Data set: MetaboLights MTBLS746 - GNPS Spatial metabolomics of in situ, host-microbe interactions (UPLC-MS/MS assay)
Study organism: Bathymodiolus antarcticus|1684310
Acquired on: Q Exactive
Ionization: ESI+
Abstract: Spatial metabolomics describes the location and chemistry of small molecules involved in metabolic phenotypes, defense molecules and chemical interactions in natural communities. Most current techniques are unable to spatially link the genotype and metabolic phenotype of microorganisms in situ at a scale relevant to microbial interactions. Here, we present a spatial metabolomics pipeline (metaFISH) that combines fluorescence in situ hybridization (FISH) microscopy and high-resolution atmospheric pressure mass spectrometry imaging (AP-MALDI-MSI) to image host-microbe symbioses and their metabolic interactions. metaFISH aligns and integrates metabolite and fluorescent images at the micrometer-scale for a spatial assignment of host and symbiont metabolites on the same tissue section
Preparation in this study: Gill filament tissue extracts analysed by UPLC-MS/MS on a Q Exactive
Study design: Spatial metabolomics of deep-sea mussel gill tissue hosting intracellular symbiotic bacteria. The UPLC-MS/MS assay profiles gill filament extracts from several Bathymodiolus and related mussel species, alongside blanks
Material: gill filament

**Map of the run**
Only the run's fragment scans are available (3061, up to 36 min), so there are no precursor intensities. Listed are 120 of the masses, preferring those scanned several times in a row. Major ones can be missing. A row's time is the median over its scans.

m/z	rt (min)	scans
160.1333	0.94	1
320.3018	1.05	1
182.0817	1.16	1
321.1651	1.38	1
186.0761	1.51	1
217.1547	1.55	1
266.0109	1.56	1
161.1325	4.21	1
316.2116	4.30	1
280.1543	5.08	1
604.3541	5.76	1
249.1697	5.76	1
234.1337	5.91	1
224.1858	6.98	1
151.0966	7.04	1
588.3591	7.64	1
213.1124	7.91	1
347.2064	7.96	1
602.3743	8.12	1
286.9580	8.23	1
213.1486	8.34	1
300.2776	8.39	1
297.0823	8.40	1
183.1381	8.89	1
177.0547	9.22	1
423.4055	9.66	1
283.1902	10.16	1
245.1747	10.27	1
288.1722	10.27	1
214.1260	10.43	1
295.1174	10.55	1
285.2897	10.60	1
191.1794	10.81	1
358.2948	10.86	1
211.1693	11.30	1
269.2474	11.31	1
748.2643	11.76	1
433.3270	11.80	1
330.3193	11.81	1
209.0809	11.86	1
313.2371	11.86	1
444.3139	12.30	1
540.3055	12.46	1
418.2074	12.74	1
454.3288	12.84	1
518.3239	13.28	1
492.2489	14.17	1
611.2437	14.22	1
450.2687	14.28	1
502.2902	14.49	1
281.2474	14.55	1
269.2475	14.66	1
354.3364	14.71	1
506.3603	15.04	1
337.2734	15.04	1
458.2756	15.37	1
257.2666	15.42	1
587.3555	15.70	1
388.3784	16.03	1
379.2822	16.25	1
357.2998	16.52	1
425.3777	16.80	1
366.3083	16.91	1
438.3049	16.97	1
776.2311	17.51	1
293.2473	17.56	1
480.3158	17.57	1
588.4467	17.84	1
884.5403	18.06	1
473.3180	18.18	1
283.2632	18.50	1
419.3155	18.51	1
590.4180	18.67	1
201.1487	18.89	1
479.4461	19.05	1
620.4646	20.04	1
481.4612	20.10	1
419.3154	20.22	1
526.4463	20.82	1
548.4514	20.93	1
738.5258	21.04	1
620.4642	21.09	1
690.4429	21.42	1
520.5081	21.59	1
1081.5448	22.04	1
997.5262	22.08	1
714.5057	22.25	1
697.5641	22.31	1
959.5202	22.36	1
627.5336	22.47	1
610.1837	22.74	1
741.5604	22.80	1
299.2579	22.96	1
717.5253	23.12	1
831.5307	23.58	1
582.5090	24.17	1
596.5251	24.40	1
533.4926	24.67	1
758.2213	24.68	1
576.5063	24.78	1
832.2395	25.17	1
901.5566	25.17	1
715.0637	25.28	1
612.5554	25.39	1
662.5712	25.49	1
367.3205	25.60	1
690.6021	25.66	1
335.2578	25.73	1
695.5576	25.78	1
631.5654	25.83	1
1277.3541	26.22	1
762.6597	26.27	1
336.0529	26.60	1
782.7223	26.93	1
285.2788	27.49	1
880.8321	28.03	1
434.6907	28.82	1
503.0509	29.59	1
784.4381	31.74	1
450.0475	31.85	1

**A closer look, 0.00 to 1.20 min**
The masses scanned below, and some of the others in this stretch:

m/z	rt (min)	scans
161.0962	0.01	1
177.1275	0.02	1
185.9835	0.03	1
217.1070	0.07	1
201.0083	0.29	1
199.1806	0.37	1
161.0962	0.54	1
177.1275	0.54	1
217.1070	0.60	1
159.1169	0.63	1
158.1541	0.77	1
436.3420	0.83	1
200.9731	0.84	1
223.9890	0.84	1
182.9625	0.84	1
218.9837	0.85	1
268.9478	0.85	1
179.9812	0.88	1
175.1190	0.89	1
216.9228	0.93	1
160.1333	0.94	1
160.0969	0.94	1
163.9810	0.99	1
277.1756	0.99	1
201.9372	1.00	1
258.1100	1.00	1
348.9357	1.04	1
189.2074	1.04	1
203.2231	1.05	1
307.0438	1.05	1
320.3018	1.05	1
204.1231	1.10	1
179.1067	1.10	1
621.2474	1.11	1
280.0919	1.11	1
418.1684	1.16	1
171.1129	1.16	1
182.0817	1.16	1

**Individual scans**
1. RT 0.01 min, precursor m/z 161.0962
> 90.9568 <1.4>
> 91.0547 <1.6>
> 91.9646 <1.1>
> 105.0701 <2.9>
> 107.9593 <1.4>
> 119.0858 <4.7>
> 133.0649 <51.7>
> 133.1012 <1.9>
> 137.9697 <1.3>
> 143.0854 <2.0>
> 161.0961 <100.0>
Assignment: Ion formula C11H13O+; adduct and structure open. Estimated probability 1.00.
Peaks: 161.0961 C11H13O+ (precursor) | 133.0649 C9H9O+ (C2H4 lost) | 119.0858 C9H11+ (C2H2O lost) | 105.0701 C8H9+ (C3H4O lost)

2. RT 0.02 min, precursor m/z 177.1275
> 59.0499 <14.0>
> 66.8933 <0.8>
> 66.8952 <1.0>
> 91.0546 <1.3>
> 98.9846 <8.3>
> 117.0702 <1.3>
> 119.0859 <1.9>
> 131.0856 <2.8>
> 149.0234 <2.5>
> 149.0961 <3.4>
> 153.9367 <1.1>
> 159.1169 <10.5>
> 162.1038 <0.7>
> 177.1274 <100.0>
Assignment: Ion formula C12H17O+; adduct and structure open. Estimated probability 0.98.
Peaks: 177.1274 C12H17O+ (precursor) | 159.1169 C12H15+ (H2O lost) | 149.0961 C10H13O+ (C2H4 lost) | 131.0856 C10H11+ (C2H6O lost) | 119.0859 C9H11+ (C3H6O lost) | 117.0702 C9H9+ (C3H8O lost) | 91.0546 C7H7+ (C5H10O lost) | 59.0499 C3H7O+

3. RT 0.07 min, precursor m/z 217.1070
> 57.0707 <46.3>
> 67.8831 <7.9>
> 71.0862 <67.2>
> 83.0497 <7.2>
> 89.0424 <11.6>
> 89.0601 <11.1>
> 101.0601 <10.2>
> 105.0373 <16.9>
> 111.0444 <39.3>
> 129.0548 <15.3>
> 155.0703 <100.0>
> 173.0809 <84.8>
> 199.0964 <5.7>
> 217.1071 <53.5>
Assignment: Likely formula C10H16O5 ([M+H]+, ion C10H17O5+). Estimated probability 0.77.
Peaks: 217.1071 C10H17O5+ (precursor) | 199.0964 C10H15O4+ (H2O lost) | 173.0809 C8H13O4+ (C2H4O lost) | 155.0703 C8H11O3+ (C2H6O2 lost) | 129.0548 C6H9O3+ (C4H8O2 lost) | 111.0444 C6H7O2+ | 101.0601 C5H9O2+ | 89.0601 C4H9O2+ | 83.0497 C5H7O+ | 71.0862 C5H11+ | 57.0707 C4H9+

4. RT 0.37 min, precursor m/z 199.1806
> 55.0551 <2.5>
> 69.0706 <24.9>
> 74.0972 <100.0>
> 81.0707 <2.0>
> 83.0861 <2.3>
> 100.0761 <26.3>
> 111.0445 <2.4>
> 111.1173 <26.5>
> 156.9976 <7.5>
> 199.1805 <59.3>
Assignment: Likely formula C11H22N2O ([M+H]+, ion C11H23N2O+). Estimated probability 0.90.
Peaks: 199.1805 C11H23N2O+ (precursor) | 111.1173 C8H15+ (C3H8N2O lost) | 100.0761 C5H10NO+ (C6H13N lost) | 74.0972 C4H12N+ | 69.0706 C5H9+
Chance of each structure for C11H22N2O [M+H]+: 3-cyclohexyl-1,1-diethylurea, CCN(CC)C(=O)NC1CCCCC1 (0.11) | other (0.89)

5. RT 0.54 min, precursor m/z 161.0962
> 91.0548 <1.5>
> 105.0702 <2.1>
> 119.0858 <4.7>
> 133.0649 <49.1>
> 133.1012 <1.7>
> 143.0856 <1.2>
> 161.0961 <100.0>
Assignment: Ion formula C11H13O+; adduct and structure open. Estimated probability 1.00.
Peaks: 161.0961 C11H13O+ (precursor) | 133.0649 C9H9O+ (C2H4 lost) | 119.0858 C9H11+ (C2H2O lost) | 105.0702 C8H9+ (C3H4O lost)

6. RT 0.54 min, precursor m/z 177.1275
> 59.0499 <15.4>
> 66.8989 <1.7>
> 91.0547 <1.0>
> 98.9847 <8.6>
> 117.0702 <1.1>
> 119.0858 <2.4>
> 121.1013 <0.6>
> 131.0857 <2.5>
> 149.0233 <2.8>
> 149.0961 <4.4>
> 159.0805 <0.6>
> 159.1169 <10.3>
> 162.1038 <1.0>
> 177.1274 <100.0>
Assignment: Ion formula C12H17O+; adduct and structure open. Estimated probability 0.98.
Peaks: 177.1274 C12H17O+ (precursor) | 159.1169 C12H15+ (H2O lost) | 149.0961 C10H13O+ (C2H4 lost) | 131.0857 C10H11+ (C2H6O lost) | 119.0858 C9H11+ (C3H6O lost) | 117.0702 C9H9+ (C3H8O lost) | 91.0547 C7H7+ (C5H10O lost) | 59.0499 C3H7O+

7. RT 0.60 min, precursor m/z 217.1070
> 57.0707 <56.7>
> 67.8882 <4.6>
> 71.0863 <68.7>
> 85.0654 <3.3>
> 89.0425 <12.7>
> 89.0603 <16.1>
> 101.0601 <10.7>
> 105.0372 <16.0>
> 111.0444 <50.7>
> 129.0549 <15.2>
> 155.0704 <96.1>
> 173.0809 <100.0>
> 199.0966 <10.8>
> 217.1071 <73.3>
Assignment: Best ion formula, uncertain: C10H17O5+. This scan alone may not settle the call. Estimated probability 0.84.
Peaks: 217.1071 C10H17O5+ (precursor) | 199.0966 C10H15O4+ (H2O lost) | 173.0809 C8H13O4+ (C2H4O lost) | 155.0704 C8H11O3+ (C2H6O2 lost) | 129.0549 C6H9O3+ (C4H8O2 lost) | 111.0444 C6H7O2+ | 101.0601 C5H9O2+ | 89.0603 C4H9O2+ | 71.0863 C5H11+ | 57.0707 C4H9+

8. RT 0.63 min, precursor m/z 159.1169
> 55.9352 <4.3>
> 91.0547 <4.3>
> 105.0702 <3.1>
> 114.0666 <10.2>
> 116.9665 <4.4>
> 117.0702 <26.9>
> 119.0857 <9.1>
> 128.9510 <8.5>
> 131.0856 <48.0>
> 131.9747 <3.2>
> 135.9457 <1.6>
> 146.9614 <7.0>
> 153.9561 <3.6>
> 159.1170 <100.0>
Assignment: Ion formula C12H15+; adduct and structure open. Estimated probability 0.97.
Peaks: 159.1170 C12H15+ (precursor) | 131.0856 C10H11+ (C2H4 lost) | 119.0857 C9H11+ (C3H4 lost) | 117.0702 C9H9+ (C3H6 lost) | 105.0702 C8H9+ (C4H6 lost) | 91.0547 C7H7+ (C5H8 lost)

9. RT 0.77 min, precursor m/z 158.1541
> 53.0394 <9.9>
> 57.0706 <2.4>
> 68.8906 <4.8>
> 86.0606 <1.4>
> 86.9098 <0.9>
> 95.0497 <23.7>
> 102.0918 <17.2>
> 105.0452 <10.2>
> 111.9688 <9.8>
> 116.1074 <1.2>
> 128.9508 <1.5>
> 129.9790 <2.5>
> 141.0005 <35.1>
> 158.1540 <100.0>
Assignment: Likely formula C9H19NO ([M+H]+, ion C9H20NO+).

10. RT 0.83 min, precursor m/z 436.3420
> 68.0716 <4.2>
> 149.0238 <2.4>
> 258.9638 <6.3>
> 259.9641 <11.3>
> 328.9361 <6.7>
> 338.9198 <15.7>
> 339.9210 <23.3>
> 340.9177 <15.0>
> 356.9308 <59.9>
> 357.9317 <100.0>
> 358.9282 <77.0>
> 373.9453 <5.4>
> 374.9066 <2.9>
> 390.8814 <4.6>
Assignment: Best ion formula, uncertain: C26H46NO4+. Much of the strong signal is not assigned to this ion.

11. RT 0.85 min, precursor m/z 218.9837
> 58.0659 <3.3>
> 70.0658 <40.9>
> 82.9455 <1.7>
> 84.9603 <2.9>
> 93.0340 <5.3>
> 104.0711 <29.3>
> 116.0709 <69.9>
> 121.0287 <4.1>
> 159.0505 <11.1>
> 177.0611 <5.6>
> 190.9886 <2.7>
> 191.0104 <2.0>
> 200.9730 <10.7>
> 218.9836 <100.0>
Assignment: Best ion formula, uncertain: C7H4N2NaO3S+. This spectrum alone may not be enough to confirm it. Much of the strong signal is not assigned to this ion.

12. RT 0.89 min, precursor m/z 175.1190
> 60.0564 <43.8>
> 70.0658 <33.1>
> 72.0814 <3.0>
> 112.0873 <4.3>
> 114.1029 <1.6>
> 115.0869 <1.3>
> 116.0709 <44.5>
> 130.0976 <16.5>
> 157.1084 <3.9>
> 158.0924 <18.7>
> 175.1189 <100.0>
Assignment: Level 2: Arginine | C6H14N4O2 | [M+H]+ | N=C(N)NCCCC(N)C(=O)O. Belongs to Organic acids and derivatives / Carboxylic acids and derivatives.
Peaks: 175.1189 C6H15N4O2+ (precursor) | 158.0924 C6H12N3O2+ (NH3 lost) | 157.1084 C6H13N4O+ (H2O lost) | 130.0976 C5H12N3O+ (CH3NO lost) | 116.0709 C5H10NO2+ (CH5N3 lost) | 115.0869 C5H11N2O+ (CH4N2O lost) | 114.1029 C5H12N3+ (CH3NO2 lost) | 112.0873 C5H10N3+ (CH5NO2 lost) | 72.0814 C4H10N+ | 70.0658 C4H8N+

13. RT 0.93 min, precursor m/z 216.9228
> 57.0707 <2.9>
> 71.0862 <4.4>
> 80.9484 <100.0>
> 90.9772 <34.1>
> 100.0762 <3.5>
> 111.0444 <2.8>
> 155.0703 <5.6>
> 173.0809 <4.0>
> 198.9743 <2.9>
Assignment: Probably not a sample metabolite as such: salt cluster ion, C2H2O4ClNa4+. Estimated probability 0.97.

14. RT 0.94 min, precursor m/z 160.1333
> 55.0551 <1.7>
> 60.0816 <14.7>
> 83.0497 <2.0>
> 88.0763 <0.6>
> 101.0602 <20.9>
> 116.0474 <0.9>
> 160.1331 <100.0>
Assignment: Ion formula C8H18NO2+; adduct and structure open. Estimated probability 1.00.
Peaks: 160.1331 C8H18NO2+ (precursor) | 101.0602 C5H9O2+ (C3H9N lost) | 83.0497 C5H7O+ | 60.0816 C3H10N+ | 55.0551 C4H7+

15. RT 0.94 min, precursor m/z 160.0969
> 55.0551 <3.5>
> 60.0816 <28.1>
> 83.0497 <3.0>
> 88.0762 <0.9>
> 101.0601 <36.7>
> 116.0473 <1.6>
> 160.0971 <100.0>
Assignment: Putatively C2:0 N-Acyl 5-aminovaleric acid (C7H13NO3, [M+H]+): CC(=O)NCCCCC(=O)O.
Peaks: 160.0971 C7H14NO3+ (precursor) | 101.0601 C5H9O2+ (C2H5NO lost) | 88.0762 C4H10NO+ (C3H4O2 lost) | 83.0497 C5H7O+ (C2H7NO2 lost) | 60.0816 C3H10N+ | 55.0551 C4H7+

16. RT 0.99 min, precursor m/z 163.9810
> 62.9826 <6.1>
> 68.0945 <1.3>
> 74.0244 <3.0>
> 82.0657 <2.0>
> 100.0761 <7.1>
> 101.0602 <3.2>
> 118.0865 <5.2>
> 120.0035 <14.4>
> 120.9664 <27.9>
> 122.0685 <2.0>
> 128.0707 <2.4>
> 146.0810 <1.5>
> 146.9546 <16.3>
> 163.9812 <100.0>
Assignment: Mass differences fit NH3 to 146.9546. Formula: undetermined. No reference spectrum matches.

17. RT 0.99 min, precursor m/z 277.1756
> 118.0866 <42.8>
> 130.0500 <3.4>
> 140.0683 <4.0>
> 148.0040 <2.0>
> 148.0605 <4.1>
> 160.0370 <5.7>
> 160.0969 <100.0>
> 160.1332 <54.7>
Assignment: Formula candidates: C12H25N2O5+ 0.80. If right, neutral C12H24N2O5, [M+H]+. If C12H25N2O5+: fragment formulas: 160.1332 C8H18NO2+, 160.0969 C7H14NO3+, 148.0605 C5H10NO4+, 118.0866 C5H12NO2+. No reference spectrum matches.

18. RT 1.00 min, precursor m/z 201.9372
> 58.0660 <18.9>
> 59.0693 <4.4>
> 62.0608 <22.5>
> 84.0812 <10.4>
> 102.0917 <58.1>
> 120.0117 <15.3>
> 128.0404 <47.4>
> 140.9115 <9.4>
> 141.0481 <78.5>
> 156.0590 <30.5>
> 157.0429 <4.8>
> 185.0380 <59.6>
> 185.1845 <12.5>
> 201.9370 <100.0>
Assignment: Formula: undetermined. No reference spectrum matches.

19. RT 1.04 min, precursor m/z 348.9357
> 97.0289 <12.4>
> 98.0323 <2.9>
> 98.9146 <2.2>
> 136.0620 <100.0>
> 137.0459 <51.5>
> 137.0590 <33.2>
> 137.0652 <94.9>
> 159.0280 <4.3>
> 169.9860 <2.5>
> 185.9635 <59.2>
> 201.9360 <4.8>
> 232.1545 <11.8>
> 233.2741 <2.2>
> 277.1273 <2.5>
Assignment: Small ions: 137.0459 C5H5N4O+, 136.0620 C5H6N5+, 97.0289 C5H5O2+. Commonly read as 136.0620 (protonated adenine), though other structures fit. Formula: undetermined. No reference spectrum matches.

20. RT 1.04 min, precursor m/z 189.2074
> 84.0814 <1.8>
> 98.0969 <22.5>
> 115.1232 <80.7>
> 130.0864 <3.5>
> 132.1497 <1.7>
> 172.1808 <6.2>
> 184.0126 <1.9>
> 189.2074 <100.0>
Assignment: Tentatively NCCCNCCCNCCCN or a related isomer (C9H24N4, [M+H]+). Estimated probability 0.51. Likely class: Organonitrogen compounds.
Peaks: 189.2074 C9H25N4+ (precursor) | 172.1808 C9H22N3+ (NH3 lost) | 115.1232 C6H15N2+ (C3H10N2 lost) | 98.0969 C6H12N+
Chance of each structure for C9H24N4 [M+H]+: NCCCNCCCNCCCN (0.46) | other (0.54)

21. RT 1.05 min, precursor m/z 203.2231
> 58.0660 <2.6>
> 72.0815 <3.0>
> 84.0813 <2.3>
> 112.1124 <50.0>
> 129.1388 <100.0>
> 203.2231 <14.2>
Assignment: Ion formula C10H27N4+; adduct and structure open. Estimated probability 1.00. Likely class: Organonitrogen compounds.
Peaks: 203.2231 C10H27N4+ (precursor) | 129.1388 C7H17N2+ (C3H10N2 lost)

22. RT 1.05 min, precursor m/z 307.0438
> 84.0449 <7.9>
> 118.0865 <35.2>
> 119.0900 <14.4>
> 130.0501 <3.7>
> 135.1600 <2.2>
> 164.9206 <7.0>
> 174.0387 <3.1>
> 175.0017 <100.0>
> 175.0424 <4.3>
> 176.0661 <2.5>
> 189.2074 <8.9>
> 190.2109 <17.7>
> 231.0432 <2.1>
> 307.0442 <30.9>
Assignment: Mass differences fit C5H8O4 to 175.0017. Small ions: 84.0449 C4H6NO+. Formula: undetermined. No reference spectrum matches.

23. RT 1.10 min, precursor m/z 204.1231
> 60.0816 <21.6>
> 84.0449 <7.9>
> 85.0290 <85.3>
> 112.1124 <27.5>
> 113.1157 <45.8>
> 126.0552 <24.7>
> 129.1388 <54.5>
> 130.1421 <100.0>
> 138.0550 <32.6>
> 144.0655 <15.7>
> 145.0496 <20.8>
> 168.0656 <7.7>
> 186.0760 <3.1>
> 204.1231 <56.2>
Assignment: Ion formula C9H18NO4+; adduct and structure open. Estimated probability 0.98.
Peaks: 204.1231 C9H18NO4+ (precursor) | 145.0496 C6H9O4+ (C3H9N lost) | 144.0655 C6H10NO3+ (C3H8O lost) | 138.0550 C7H8NO2+ | 126.0552 C6H8NO2+ | 112.1124 C7H14N+ (C2H4O4 lost) | 85.0290 C4H5O2+ | 84.0449 C4H6NO+ | 60.0816 C3H10N+

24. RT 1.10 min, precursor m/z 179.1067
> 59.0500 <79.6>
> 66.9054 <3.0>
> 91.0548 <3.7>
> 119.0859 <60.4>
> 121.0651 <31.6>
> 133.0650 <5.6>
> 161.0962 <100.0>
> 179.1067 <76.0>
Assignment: Likely formula C11H14O2 ([M+H]+, ion C11H15O2+). Estimated probability 0.96. Likely class: Organooxygen compounds.
Peaks: 179.1067 C11H15O2+ (precursor) | 161.0962 C11H13O+ (H2O lost) | 133.0650 C9H9O+ (C2H6O lost) | 121.0651 C8H9O+ (C3H6O lost) | 119.0859 C9H11+ (C2H4O2 lost) | 59.0500 C3H7O+
Chance of each structure for C11H14O2 [M+H]+: 1-[4-(2-hydroxypropan-2-yl)phenyl]ethanone, CC(=O)c1ccc(C(C)(C)O)cc1 (0.31) | 1-[3-(2-hydroxypropan-2-yl)phenyl]ethanone, CC(=O)c1cccc(C(C)(C)O)c1 (0.08) | other (0.61)

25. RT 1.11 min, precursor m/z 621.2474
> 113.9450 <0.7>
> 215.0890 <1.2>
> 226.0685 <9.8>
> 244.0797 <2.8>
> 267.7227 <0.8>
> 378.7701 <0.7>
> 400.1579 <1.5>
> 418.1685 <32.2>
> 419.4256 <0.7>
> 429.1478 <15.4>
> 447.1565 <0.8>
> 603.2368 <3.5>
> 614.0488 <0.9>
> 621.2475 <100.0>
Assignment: Mass differences fit C8H13NO5 to 418.1685. Formula candidates: C30H41N2O10S+ 0.55. If right, neutral C30H40N2O10S, [M+H]+. If C30H41N2O10S+: peaks explained: 603.2368 C30H39N2O9S+, 429.1478 C22H25N2O5S+, 418.1685 C22H28NO5S+, 400.1579 C22H26NO4S+, 244.0797 C14H14NOS+, 226.0685 C14H12NS+. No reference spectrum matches.

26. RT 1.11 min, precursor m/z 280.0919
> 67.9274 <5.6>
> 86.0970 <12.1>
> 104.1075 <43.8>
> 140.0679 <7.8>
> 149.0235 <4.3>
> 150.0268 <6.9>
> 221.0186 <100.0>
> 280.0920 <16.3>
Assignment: C8H20NO6P, seen as [M+Na]+; assigned to Glycero-3-phosphocholine, C[N+](C)(C)CCOP(=O)([O-])OCC(O)CO. Estimated probability 0.97. Likely class: Glycerophospholipids.
Peaks: 280.0920 C8H20NNaO6P+ (precursor) | 221.0186 C5H11NaO6P+ (C3H9N lost) | 140.0679 C5H11NNaO2+ | 104.1075 C5H14NO+ choline | 86.0970 C5H12N+
Chance of each structure for C8H20NO6P [M+Na]+: Glycero-3-phosphocholine, C[N+](C)(C)CCOP(=O)([O-])OCC(O)CO (0.97) | other (0.03)

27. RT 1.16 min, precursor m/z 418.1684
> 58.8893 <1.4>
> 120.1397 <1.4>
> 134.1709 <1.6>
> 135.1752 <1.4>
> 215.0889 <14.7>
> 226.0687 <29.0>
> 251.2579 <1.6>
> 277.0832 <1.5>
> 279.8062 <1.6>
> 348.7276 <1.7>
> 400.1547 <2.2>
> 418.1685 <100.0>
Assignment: Mass differences fit C8H13NO5 to 215.0889. Formula candidates: C22H28NO5S+ 0.45; C16H29NNaO10+ 0.12. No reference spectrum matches.

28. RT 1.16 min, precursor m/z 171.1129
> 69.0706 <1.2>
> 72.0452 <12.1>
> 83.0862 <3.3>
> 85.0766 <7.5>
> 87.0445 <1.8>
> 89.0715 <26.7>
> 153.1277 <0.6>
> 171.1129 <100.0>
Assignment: Likely formula C8H14N2O2 ([M+H]+, ion C8H15N2O2+). Estimated probability 0.76.
Peaks: 171.1129 C8H15N2O2+ (precursor) | 89.0715 C3H9N2O+ (C5H6O lost) | 87.0445 C4H7O2+ (C4H8N2 lost) | 85.0766 C4H9N2+ (C4H6O2 lost) | 83.0862 C6H11+ (C2H4N2O2 lost) | 72.0452 C3H6NO+ (C5H9NO lost) | 69.0706 C5H9+

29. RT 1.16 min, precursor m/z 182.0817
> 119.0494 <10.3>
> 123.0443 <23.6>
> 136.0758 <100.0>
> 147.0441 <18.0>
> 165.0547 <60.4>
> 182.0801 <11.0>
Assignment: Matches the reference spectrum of Tyrosine. Formula C9H11NO3, ion [M+H]+, structure NC(Cc1ccc(O)cc1)C(=O)O. (Organic acids and derivatives > Carboxylic acids and derivatives).
Peaks: 182.0801 C9H12NO3+ (precursor) | 165.0547 C9H9O3+ (NH3 lost) | 147.0441 C9H7O2+ (H2O + NH3 lost) | 136.0758 C8H10NO+ (CH2O2 lost) | 123.0443 C7H7O2+ (C2H5NO lost) | 119.0494 C8H7O+ (CH5NO2 lost)

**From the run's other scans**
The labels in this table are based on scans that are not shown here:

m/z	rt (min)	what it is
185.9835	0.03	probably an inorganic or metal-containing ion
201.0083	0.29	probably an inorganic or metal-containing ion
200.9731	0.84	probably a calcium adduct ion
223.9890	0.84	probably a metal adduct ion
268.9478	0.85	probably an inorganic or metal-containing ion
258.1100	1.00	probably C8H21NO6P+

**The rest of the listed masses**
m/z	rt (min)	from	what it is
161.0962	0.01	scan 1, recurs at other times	C11H13O+ (perhaps background, or a peak's tail)
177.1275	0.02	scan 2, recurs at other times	C12H17O+ (perhaps background, or a peak's tail)
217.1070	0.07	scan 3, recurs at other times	probably C10H16O5 [M+H]+ (perhaps background, or a peak's tail)
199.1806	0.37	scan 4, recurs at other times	probably C11H22N2O [M+H]+ (perhaps background, or a peak's tail)
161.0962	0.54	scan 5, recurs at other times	C11H13O+ (perhaps background, or a peak's tail)
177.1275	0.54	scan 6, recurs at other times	C12H17O+ (perhaps background, or a peak's tail)
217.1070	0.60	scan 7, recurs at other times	tentatively C10H17O5+ (perhaps background, or a peak's tail)
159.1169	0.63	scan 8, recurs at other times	C12H15+ (perhaps background, or a peak's tail)
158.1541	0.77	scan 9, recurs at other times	probably C9H19NO [M+H]+ (perhaps background, or a peak's tail)
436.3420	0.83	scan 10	tentatively C26H46NO4+ (the spectrum may be mixed)
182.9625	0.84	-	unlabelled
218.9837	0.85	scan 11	tentatively C7H4N2NaO3S+ (the spectrum may be mixed)
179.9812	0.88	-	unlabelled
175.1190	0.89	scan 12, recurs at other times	putatively Arginine, C6H14N4O2 [M+H]+ (perhaps background, or a peak's tail)
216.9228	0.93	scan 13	probably a salt cluster ion
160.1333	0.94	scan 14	C8H18NO2+
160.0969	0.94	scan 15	putatively C2:0 N-Acyl 5-aminovaleric acid, C7H13NO3 [M+H]+
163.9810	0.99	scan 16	unlabelled
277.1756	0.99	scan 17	unlabelled
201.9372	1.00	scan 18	unlabelled
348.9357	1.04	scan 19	unlabelled
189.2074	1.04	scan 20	tentatively NCCCNCCCNCCCN or an isomer, C9H24N4 [M+H]+, usually a lab contaminant
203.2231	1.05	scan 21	C10H27N4+
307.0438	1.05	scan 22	unlabelled
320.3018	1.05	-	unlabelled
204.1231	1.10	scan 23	C9H18NO4+
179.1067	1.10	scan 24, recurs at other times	probably C11H14O2 [M+H]+ (perhaps background, or a peak's tail)
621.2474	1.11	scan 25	unlabelled
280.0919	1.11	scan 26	Glycero-3-phosphocholine, C8H20NO6P [M+Na]+
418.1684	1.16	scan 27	unlabelled
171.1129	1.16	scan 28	probably C8H14N2O2 [M+H]+
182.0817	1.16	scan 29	putatively Tyrosine, C9H11NO3 [M+H]+